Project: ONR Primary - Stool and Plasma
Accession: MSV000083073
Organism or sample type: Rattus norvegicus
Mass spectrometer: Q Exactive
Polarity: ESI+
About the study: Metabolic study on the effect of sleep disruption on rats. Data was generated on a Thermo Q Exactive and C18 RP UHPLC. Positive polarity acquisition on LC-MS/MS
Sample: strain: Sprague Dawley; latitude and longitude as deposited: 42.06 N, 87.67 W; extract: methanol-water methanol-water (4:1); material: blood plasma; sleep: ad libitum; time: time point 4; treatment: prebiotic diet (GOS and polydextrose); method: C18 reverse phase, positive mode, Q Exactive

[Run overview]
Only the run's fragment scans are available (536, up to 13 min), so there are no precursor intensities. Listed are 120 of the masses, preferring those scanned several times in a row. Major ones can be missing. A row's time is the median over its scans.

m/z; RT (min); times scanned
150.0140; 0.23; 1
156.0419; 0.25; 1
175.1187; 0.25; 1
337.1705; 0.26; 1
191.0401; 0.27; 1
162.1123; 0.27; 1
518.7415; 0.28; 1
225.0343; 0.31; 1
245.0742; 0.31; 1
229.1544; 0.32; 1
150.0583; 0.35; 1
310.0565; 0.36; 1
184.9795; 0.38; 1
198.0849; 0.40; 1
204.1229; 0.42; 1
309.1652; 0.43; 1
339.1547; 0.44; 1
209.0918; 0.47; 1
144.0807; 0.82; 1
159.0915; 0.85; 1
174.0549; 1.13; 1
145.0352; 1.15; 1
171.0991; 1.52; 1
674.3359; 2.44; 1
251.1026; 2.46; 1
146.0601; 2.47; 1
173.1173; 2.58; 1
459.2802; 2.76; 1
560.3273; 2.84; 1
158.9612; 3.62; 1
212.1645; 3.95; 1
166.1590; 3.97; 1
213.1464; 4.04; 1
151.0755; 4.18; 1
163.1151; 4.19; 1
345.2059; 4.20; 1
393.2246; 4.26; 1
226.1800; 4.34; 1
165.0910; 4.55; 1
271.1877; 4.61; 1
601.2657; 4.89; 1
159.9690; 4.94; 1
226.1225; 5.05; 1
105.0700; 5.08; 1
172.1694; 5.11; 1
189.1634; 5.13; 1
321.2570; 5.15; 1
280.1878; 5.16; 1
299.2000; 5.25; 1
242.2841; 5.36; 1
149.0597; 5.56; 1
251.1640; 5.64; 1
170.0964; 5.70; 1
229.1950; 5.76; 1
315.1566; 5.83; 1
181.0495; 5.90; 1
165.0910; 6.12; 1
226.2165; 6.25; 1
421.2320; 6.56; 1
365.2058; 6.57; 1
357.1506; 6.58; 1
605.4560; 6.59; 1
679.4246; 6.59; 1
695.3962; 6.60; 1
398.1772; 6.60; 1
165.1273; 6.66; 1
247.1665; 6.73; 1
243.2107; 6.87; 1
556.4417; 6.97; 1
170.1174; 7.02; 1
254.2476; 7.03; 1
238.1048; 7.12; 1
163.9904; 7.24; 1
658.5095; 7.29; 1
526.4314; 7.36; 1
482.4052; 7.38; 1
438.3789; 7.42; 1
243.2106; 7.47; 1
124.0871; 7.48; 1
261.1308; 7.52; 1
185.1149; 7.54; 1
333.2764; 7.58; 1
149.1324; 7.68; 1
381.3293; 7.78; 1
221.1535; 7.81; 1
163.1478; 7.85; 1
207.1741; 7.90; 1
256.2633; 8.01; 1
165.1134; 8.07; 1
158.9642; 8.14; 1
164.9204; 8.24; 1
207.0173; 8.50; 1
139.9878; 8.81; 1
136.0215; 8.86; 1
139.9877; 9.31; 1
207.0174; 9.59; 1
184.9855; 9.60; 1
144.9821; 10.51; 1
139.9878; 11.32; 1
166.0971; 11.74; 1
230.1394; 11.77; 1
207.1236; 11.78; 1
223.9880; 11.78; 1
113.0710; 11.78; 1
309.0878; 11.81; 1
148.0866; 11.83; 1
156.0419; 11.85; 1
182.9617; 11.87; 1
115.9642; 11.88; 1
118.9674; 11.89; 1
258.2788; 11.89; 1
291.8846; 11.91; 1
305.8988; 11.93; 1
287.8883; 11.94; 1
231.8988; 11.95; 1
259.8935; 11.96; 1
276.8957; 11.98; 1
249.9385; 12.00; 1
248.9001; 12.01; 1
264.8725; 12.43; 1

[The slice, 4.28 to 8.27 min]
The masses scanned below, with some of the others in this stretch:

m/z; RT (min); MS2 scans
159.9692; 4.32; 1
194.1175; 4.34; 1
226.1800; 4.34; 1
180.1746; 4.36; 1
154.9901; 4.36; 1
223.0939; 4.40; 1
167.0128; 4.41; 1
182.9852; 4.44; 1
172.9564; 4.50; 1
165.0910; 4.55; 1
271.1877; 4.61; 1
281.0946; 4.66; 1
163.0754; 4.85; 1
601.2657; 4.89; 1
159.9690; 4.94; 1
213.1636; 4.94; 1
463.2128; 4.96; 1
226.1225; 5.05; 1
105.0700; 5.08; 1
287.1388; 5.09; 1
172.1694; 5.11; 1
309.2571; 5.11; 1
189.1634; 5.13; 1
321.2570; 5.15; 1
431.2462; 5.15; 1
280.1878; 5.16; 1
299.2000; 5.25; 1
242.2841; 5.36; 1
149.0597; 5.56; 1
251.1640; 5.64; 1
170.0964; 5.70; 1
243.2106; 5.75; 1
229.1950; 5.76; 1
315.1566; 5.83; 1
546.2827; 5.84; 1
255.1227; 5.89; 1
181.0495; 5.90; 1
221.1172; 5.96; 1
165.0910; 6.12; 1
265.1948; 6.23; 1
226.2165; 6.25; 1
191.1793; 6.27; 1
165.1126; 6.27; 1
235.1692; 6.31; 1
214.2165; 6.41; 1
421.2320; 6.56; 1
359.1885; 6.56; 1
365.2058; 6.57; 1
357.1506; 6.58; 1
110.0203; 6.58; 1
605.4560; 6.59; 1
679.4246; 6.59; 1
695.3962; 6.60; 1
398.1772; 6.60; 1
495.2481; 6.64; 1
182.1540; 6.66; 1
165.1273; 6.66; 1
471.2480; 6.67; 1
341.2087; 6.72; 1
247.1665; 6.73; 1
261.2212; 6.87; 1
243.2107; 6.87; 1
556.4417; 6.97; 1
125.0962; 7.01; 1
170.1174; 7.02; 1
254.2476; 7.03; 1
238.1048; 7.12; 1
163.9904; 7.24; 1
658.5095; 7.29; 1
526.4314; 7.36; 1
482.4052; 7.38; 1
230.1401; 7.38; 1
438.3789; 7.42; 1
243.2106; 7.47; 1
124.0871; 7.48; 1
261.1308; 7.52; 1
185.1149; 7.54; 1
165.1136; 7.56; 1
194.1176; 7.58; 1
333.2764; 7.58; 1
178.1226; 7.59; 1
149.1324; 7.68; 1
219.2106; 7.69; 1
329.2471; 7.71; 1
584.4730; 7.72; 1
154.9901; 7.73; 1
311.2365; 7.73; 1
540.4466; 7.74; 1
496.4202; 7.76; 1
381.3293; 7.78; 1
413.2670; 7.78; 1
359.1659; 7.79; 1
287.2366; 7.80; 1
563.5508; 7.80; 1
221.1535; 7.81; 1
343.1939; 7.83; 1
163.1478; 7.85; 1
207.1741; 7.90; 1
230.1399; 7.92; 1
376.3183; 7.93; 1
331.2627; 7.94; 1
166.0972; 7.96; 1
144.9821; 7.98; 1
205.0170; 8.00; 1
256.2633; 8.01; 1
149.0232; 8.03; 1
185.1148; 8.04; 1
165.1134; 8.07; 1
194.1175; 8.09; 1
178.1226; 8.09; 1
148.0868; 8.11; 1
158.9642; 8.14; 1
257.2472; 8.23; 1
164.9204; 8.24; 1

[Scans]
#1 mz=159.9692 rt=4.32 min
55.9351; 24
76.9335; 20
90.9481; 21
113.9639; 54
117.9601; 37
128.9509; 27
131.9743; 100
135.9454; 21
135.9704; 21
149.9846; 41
Reads as inorganic or metal-containing ion.

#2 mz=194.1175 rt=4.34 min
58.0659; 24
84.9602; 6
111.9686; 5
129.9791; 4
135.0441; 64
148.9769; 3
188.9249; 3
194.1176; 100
Composition C11H16NO2+; not identified further. A better scan would help confirm this.
Candidates for C11H16NO2 [M]+, with the chance of each: (4-carboxyphenyl)methyl-trimethylazanium, C[N+](C)(C)Cc1ccc(C(=O)O)cc1, p=0.47 | (3-carboxyphenyl)methyl-trimethylazanium, C[N+](C)(C)Cc1cccc(C(=O)O)c1, p=0.04 | none of these, p=0.49
Peaks: 58.0659: C3H8N+ | 135.0441: C8H7O2+ (C3H9N lost) | 194.1176: precursor

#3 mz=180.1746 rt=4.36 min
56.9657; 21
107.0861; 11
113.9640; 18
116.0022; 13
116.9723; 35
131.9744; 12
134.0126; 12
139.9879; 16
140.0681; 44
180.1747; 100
Composition C12H22N+; not identified further. A better scan would help confirm this. Much of the strong signal is not assigned to this ion.

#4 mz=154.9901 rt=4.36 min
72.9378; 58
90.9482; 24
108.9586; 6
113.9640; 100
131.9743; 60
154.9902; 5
Reads as inorganic or metal-containing ion.

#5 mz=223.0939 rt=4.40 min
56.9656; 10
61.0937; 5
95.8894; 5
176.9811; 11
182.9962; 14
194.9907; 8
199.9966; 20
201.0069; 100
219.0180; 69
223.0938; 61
Best ion formula, uncertain: C10H16NaO4+. This spectrum alone may not be enough to confirm it. Much of the strong signal is not assigned to this ion.

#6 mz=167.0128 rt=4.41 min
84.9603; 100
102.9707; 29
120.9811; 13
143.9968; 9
Reads as inorganic or metal-containing ion.

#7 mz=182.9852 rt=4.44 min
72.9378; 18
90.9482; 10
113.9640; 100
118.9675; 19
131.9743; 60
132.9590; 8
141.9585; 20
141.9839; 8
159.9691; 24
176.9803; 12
Reads as inorganic or metal-containing ion.

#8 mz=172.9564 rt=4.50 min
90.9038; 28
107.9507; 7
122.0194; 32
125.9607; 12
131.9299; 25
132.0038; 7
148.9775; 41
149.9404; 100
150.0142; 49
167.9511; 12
Reads as inorganic or metal-containing ion.

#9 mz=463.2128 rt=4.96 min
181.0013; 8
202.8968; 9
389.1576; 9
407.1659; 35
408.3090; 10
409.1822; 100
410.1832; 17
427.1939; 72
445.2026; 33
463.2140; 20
Mass differences fit H2O to 445.2026, 2 H2O to 427.1939, 3 H2O to 409.1822. Ranked ion formulas (unconfirmed): C16H35N2O13+, score 0.37. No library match.

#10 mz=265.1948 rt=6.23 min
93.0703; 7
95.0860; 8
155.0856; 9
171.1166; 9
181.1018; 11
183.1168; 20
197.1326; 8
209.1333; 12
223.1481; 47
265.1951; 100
Composition C20H25+; not identified further.
Peaks: 93.0703: C7H9+ | 95.0860: C7H11+ | 155.0856: C12H11+ | 171.1166: C13H15+ (C7H10 lost) | 181.1018: C14H13+ (C6H12 lost) | 183.1168: C14H15+ (C6H10 lost) | 197.1326: C15H17+ (C5H8 lost) | 209.1333: C16H17+ (C4H8 lost) | 223.1481: C17H19+ (C3H6 lost) | 265.1951: precursor

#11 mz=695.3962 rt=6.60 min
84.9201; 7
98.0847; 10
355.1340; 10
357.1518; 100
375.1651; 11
Ranked ion formulas (unconfirmed): C32H59N2O14+, score 0.15. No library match.

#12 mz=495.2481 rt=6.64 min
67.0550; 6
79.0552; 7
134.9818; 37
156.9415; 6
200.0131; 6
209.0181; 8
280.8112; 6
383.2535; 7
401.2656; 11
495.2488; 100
Likely formula C24H41O7P ([M+Na]+, ion C24H41NaO7P+). Class: Glycerophospholipids. A better scan would help confirm this.
Candidates for C24H41O7P [M+Na]+, with the chance of each: CCCCCC=CCC=CCC=CCC=CCCCC(=O)OCC(O)COP(=O)(O)OC (in silico), p=0.15 | CCCCCC=CCC=CCC=CCC=CCCCC(=O)OC(CO)COP(=O)(O)OC (in silico), p=0.04 | none of these, p=0.81
Peaks: 67.0550: C5H7+ | 79.0552: C6H7+ | 134.9818: CH5NaO4P+ | 209.0181: C4H11NaO6P+ | 401.2656: C23H38NaO4+ (CH3O3P lost) | 495.2488: precursor

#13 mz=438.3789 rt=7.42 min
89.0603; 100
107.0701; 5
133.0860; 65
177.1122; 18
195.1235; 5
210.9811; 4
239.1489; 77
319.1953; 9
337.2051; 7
Likely formula C23H48O6 ([M+NH4]+, ion C23H52NO6+). Class: Organooxygen compounds.
Candidates for C23H48O6 [M+NH4]+, with the chance of each: 2-[2-[2-[2-(2-tridecoxyethoxy)ethoxy]ethoxy]ethoxy]ethanol, CCCCCCCCCCCCCOCCOCCOCCOCCOCCO, p=0.14 | CCCCCCCCCCCC(C)OCCOCCOCCOCCOCCO (in silico), p=0.09 | CCCCCCCC(CCCCC)OCCOCCOCCOCCOCCO, p=0.03 | none of these, p=0.74
Peaks: 107.0701: C4H11O3+ | 195.1235: C8H19O5+ | 239.1489: C10H23O6+

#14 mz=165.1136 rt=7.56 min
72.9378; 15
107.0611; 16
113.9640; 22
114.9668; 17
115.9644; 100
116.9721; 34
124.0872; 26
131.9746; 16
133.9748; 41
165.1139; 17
Best ion formula, uncertain: C8H13N4+. Much of the strong signal is not assigned to this ion.

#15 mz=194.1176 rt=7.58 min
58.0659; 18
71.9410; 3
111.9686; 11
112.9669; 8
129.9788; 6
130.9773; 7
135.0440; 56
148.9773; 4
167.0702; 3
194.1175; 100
Tentatively (4-carboxyphenyl)methyl-trimethylazanium, C[N+](C)(C)Cc1ccc(C(=O)O)cc1 (C11H16NO2, [M]+).
Candidates for C11H16NO2 [M]+, with the chance of each: (4-carboxyphenyl)methyl-trimethylazanium, C[N+](C)(C)Cc1ccc(C(=O)O)cc1, p=0.52 | none of these, p=0.48
Peaks: 58.0659: C3H8N+ | 135.0440: C8H7O2+ (C3H9N lost) | 194.1175: precursor

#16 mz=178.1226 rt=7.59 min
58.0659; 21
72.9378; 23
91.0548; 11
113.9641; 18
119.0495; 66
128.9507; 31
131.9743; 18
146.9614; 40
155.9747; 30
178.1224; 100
Composition C11H16NO+; not identified further.

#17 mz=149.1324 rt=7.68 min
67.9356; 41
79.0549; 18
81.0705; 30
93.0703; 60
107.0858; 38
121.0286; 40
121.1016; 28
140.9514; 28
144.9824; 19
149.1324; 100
Composition C11H17+; not identified further.
Peaks: 79.0549: C6H7+ (C5H10 lost) | 81.0705: C6H9+ (C5H8 lost) | 93.0703: C7H9+ (C4H8 lost) | 107.0858: C8H11+ (C3H6 lost) | 121.1016: C9H13+ (C2H4 lost) | 149.1324: precursor

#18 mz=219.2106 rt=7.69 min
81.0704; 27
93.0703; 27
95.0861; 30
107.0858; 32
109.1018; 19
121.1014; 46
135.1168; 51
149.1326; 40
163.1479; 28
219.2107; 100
Composition C16H27+; not identified further.
Peaks: 81.0704: C6H9+ | 93.0703: C7H9+ | 95.0861: C7H11+ | 107.0858: C8H11+ | 109.1018: C8H13+ | 121.1014: C9H13+ (C7H14 lost) | 135.1168: C10H15+ (C6H12 lost) | 149.1326: C11H17+ (C5H10 lost) | 163.1479: C12H19+ (C4H8 lost) | 219.2107: precursor

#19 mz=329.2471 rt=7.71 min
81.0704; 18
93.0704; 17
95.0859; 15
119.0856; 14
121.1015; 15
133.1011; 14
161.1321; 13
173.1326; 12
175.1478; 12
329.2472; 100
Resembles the [M+H-H2O]+ spectrum of FA 20:4;O (m/z 303.2319); the precursor differs by +C2H2. That gives C22H33O2+. Reads as C2H2 more (two carbons and a double bond). The scaffold is a hypothesis.
Peaks: 81.0704: C6H9+ | 93.0704: C7H9+ | 95.0859: C7H11+ | 119.0856: C9H11+ | 121.1015: C9H13+ | 133.1011: C10H13+ | 161.1321: C12H17+ | 173.1326: C13H17+ | 175.1478: C13H19+ | 329.2472: precursor

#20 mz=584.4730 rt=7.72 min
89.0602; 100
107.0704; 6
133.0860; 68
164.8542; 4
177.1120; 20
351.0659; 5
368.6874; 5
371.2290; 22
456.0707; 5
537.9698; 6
Tentatively CCCCCCCCCCCCCCOCCOCCOCCOCCOCCOCCOCCOCCO or a related isomer (C30H62O9, [M+NH4]+). Class: Organooxygen compounds.
Peaks: 89.0602: C4H9O2+ | 107.0704: C4H11O3+ | 133.0860: C6H13O3+ | 177.1120: C8H17O4+ | 371.2290: C16H35O9+

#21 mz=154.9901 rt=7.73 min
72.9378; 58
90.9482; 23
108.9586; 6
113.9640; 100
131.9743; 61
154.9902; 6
Reads as inorganic or metal-containing ion.

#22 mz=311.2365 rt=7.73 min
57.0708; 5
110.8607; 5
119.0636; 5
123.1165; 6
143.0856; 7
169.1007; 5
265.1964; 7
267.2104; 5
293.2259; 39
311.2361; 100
Composition C22H31O+; not identified further.
Peaks: 57.0708: C4H9+ | 123.1165: C9H15+ | 143.0856: C11H11+ | 169.1007: C13H13+ | 265.1964: C20H25+ (C2H6O lost) | 267.2104: C20H27+ (C2H4O lost) | 293.2259: C22H29+ (H2O lost) | 311.2361: precursor

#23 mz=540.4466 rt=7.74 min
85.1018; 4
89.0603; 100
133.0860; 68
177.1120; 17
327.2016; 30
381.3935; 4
Tentatively CCCCCCCCCCCCCCOCCOCCOCCOCCOCCOCCOCCO or a related isomer (C28H58O8, [M+NH4]+). Class: Organooxygen compounds.
Peaks: 85.1018: C6H13+ | 327.2016: C14H31O8+

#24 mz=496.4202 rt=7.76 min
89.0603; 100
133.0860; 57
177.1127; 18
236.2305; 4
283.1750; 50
Likely formula C26H54O7 ([M+NH4]+, ion C26H58NO7+). Class: Organooxygen compounds.
Peaks: 283.1750: C12H27O7+

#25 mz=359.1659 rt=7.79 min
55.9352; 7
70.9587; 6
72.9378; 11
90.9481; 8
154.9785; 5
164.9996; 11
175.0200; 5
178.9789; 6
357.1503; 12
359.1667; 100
Likely iron adduct ion: FeC17H34NOCl+. A better scan would help confirm this.

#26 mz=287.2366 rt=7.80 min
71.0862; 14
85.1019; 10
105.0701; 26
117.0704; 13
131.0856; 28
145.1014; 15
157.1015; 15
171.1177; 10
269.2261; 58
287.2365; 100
Likely formula C20H32O2 ([M+H-H2O]+, ion C20H31O+).
Peaks: 71.0862: C5H11+ | 85.1019: C6H13+ | 105.0701: C8H9+ | 117.0704: C9H9+ | 131.0856: C10H11+ | 145.1014: C11H13+ | 157.1015: C12H13+ | 171.1177: C13H15+ | 269.2261: C20H29+ (H2O lost) | 287.2365: precursor

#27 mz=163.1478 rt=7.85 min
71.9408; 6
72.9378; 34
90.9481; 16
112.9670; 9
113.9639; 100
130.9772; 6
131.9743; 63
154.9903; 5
Composition C12H19+; not identified further. A better scan would help confirm this. Much of the strong signal is not assigned to this ion.

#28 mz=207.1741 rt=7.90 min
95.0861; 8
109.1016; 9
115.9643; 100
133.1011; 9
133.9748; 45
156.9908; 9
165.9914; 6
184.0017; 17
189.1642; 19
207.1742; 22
Likely formula C14H22O ([M+H]+, ion C14H23O+). Much of the strong signal is not assigned to this ion.

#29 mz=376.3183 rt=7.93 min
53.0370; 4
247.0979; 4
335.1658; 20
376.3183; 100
Composition C22H43NNaO2+; not identified further. This ion alone may not settle the call.

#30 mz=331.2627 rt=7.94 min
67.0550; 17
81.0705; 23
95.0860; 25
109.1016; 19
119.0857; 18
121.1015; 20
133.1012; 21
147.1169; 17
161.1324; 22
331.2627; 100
Tentatively the lipid FA 22:4;O (C22H36O3, [M+H-H2O]+).
Peaks: 67.0550: C5H7+ | 81.0705: C6H9+ | 95.0860: C7H11+ | 109.1016: C8H13+ | 119.0857: C9H11+ | 121.1015: C9H13+ | 133.1012: C10H13+ | 147.1169: C11H15+ | 161.1324: C12H17+ | 331.2627: precursor

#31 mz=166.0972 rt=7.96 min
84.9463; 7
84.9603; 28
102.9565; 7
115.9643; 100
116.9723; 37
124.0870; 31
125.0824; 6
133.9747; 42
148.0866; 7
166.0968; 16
Best ion formula, uncertain: C8H12N3O+. A better scan would help confirm this. Much of the strong signal is not assigned to this ion.

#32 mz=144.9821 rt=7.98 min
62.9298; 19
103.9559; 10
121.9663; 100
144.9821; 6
Reads as inorganic or metal-containing ion.

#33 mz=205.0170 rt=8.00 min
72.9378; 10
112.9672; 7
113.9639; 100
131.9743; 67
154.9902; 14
Reads as inorganic or metal-containing ion.

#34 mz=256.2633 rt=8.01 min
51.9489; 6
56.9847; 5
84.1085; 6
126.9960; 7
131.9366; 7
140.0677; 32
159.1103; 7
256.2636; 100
Best ion formula, uncertain: C16H34NO+.

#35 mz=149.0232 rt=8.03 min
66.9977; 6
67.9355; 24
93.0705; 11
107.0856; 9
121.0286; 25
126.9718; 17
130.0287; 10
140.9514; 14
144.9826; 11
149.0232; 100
Composition C8H5O3+; not identified further. A better scan would help confirm this.

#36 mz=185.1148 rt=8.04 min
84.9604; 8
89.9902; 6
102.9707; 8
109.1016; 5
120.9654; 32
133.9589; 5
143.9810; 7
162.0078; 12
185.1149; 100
Reads as inorganic or metal-containing ion.

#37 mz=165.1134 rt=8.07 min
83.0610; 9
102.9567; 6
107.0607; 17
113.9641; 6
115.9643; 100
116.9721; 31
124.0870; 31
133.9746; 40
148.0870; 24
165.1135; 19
Best ion formula, uncertain: C8H13N4+. A better scan would help confirm this. Much of the strong signal is not assigned to this ion.

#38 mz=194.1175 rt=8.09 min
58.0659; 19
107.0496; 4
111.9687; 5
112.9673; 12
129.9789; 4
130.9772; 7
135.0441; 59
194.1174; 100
Tentatively (4-carboxyphenyl)methyl-trimethylazanium, C[N+](C)(C)Cc1ccc(C(=O)O)cc1 (C11H16NO2, [M]+).
Candidates for C11H16NO2 [M]+, with the chance of each: (4-carboxyphenyl)methyl-trimethylazanium, C[N+](C)(C)Cc1ccc(C(=O)O)cc1, p=0.57 | (3-carboxyphenyl)methyl-trimethylazanium, C[N+](C)(C)Cc1cccc(C(=O)O)c1, p=0.06 | none of these, p=0.37
Peaks: 58.0659: C3H8N+ | 107.0496: C7H7O+ (C4H9NO lost) | 135.0441: C8H7O2+ (C3H9N lost) | 194.1174: precursor

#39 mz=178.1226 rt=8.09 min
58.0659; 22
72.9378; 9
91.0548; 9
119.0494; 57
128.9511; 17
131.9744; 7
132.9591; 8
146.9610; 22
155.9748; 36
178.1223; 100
Composition C11H16NO+; not identified further.

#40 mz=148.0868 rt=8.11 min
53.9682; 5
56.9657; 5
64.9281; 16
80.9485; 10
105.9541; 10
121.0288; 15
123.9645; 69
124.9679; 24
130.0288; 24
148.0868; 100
Best ion formula, uncertain: C8H10N3+. Much of the strong signal is not assigned to this ion.

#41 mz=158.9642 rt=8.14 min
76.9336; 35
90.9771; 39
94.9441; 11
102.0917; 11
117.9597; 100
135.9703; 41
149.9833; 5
Reads as salt cluster ion.

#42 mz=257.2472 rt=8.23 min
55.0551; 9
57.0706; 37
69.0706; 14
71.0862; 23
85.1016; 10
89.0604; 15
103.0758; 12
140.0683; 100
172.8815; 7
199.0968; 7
Likely formula C16H32O2 ([M+H]+, ion C16H33O2+).
Candidates for C16H32O2 [M+H]+, with the chance of each: Palmitic acid, CCCCCCCCCCCCCCCC(=O)O, p=0.25 | Tetradecyl acetate, CCCCCCCCCCCCCCOC(C)=O, p=0.12 | Dodecyl isobutyrate, CCCCCCCCCCCCOC(=O)C(C)C, p=0.10 | none of these, p=0.53
Peaks: 55.0551: C4H7+ | 57.0706: C4H9+ | 69.0706: C5H9+ | 71.0862: C5H11+ | 85.1016: C6H13+ | 103.0758: C5H11O2+

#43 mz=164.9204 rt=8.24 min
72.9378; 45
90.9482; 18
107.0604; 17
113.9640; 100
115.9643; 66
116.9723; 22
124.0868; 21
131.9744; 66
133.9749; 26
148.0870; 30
Reads as inorganic or metal-containing ion.

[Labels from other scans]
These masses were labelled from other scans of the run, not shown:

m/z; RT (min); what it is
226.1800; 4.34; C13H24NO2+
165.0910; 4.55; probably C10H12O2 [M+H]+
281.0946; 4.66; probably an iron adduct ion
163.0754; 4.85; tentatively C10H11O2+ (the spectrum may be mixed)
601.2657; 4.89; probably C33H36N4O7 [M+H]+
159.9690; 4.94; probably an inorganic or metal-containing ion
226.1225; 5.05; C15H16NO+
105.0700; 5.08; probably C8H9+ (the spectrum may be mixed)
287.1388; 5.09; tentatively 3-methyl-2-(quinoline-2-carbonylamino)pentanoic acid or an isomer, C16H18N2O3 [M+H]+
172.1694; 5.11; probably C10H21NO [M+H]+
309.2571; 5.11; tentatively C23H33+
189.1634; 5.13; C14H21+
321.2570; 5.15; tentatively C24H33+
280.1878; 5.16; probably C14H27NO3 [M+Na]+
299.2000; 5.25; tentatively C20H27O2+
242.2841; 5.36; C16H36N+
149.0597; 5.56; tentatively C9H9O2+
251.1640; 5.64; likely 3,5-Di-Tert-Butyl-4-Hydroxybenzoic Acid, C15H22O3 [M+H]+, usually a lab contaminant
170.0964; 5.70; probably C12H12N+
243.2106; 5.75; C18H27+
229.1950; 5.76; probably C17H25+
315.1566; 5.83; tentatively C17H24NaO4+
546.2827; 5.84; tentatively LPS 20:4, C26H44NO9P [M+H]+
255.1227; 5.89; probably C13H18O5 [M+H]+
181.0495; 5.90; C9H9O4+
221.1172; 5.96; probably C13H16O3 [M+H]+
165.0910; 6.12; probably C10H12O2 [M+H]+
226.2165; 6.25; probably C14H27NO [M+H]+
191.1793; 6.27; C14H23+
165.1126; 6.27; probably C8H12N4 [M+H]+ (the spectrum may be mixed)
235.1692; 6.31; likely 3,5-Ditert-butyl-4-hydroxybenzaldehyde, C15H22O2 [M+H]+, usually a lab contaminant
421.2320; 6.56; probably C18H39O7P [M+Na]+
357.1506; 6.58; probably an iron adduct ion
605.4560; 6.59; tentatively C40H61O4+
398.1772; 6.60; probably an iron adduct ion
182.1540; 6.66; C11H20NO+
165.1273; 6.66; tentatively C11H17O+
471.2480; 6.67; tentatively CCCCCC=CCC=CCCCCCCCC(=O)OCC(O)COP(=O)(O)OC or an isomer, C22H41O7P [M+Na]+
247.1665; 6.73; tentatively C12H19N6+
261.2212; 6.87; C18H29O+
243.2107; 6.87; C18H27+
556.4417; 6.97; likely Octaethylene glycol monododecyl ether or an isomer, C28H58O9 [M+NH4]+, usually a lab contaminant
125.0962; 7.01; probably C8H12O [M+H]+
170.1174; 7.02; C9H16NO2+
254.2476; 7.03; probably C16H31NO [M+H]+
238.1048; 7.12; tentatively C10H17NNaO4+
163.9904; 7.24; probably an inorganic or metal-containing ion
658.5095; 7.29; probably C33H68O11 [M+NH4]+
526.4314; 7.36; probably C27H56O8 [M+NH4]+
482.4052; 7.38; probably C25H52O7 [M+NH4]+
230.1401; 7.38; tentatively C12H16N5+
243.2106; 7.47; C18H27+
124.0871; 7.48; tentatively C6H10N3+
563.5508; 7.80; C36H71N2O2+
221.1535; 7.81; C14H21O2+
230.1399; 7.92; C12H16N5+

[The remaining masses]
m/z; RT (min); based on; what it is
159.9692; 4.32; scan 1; probably an inorganic or metal-containing ion
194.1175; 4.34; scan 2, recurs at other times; probably C11H16NO2+ (perhaps background, or a peak's tail)
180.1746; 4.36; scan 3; probably C12H22N+ (the spectrum may be mixed)
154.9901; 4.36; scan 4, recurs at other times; probably an inorganic or metal-containing ion (perhaps background, or a peak's tail)
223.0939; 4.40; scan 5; tentatively C10H16NaO4+ (the spectrum may be mixed)
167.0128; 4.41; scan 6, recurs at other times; probably an inorganic or metal-containing ion (perhaps background, or a peak's tail)
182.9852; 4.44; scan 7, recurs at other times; probably an inorganic or metal-containing ion (perhaps background, or a peak's tail)
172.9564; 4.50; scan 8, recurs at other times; probably an inorganic or metal-containing ion (perhaps background, or a peak's tail)
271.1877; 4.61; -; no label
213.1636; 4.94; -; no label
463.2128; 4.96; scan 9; no label
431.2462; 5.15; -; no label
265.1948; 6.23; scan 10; C20H25+
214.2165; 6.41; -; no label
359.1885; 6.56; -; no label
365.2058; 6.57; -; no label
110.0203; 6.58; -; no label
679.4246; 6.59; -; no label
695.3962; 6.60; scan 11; no label
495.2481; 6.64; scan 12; probably C24H41O7P [M+Na]+
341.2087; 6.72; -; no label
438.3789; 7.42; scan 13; probably C23H48O6 [M+NH4]+
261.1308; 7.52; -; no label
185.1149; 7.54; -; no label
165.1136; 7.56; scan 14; tentatively C8H13N4+ (the spectrum may be mixed)
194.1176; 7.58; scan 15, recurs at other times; tentatively (4-carboxyphenyl)methyl-trimethylazanium, C11H16NO2 [M]+, usually a lab contaminant (perhaps background, or a peak's tail)
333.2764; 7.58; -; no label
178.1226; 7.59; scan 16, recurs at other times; probably C11H16NO+ (perhaps background, or a peak's tail)
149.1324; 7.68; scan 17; C11H17+
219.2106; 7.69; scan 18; C16H27+
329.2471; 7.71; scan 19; C22H33O2+
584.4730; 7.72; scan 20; tentatively CCCCCCCCCCCCCCOCCOCCOCCOCCOCCOCCOCCOCCO or an isomer, C30H62O9 [M+NH4]+, usually a lab contaminant
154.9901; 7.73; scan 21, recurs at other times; probably an inorganic or metal-containing ion (perhaps background, or a peak's tail)
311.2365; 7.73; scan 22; C22H31O+
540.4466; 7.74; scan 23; tentatively CCCCCCCCCCCCCCOCCOCCOCCOCCOCCOCCOCCO or an isomer, C28H58O8 [M+NH4]+, usually a lab contaminant
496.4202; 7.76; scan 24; probably C26H54O7 [M+NH4]+
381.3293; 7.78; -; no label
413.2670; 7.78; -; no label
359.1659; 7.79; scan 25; probably an iron adduct ion
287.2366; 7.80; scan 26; probably C20H32O2 [M+H-H2O]+
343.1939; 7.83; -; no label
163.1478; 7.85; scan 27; probably C12H19+ (the spectrum may be mixed)
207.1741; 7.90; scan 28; probably C14H22O [M+H]+ (the spectrum may be mixed)
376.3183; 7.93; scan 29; probably C22H43NNaO2+
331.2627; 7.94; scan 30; tentatively FA 22:4;O, C22H36O3 [M+H-H2O]+
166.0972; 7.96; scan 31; tentatively C8H12N3O+ (the spectrum may be mixed)
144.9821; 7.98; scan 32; probably an inorganic or metal-containing ion
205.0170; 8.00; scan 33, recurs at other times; probably an inorganic or metal-containing ion (perhaps background, or a peak's tail)
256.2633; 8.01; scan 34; tentatively C16H34NO+
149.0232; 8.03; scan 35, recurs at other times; probably C8H5O3+ (perhaps background, or a peak's tail)
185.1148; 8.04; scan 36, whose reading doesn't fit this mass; no label
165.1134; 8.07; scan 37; tentatively C8H13N4+ (the spectrum may be mixed)
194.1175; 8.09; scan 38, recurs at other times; tentatively (4-carboxyphenyl)methyl-trimethylazanium, C11H16NO2 [M]+, usually a lab contaminant (perhaps background, or a peak's tail)
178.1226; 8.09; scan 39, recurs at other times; probably C11H16NO+ (perhaps background, or a peak's tail)
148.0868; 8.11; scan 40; tentatively C8H10N3+ (the spectrum may be mixed)
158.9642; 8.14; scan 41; probably a salt cluster ion
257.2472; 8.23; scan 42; probably C16H32O2 [M+H]+
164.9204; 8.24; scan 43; probably an inorganic or metal-containing ion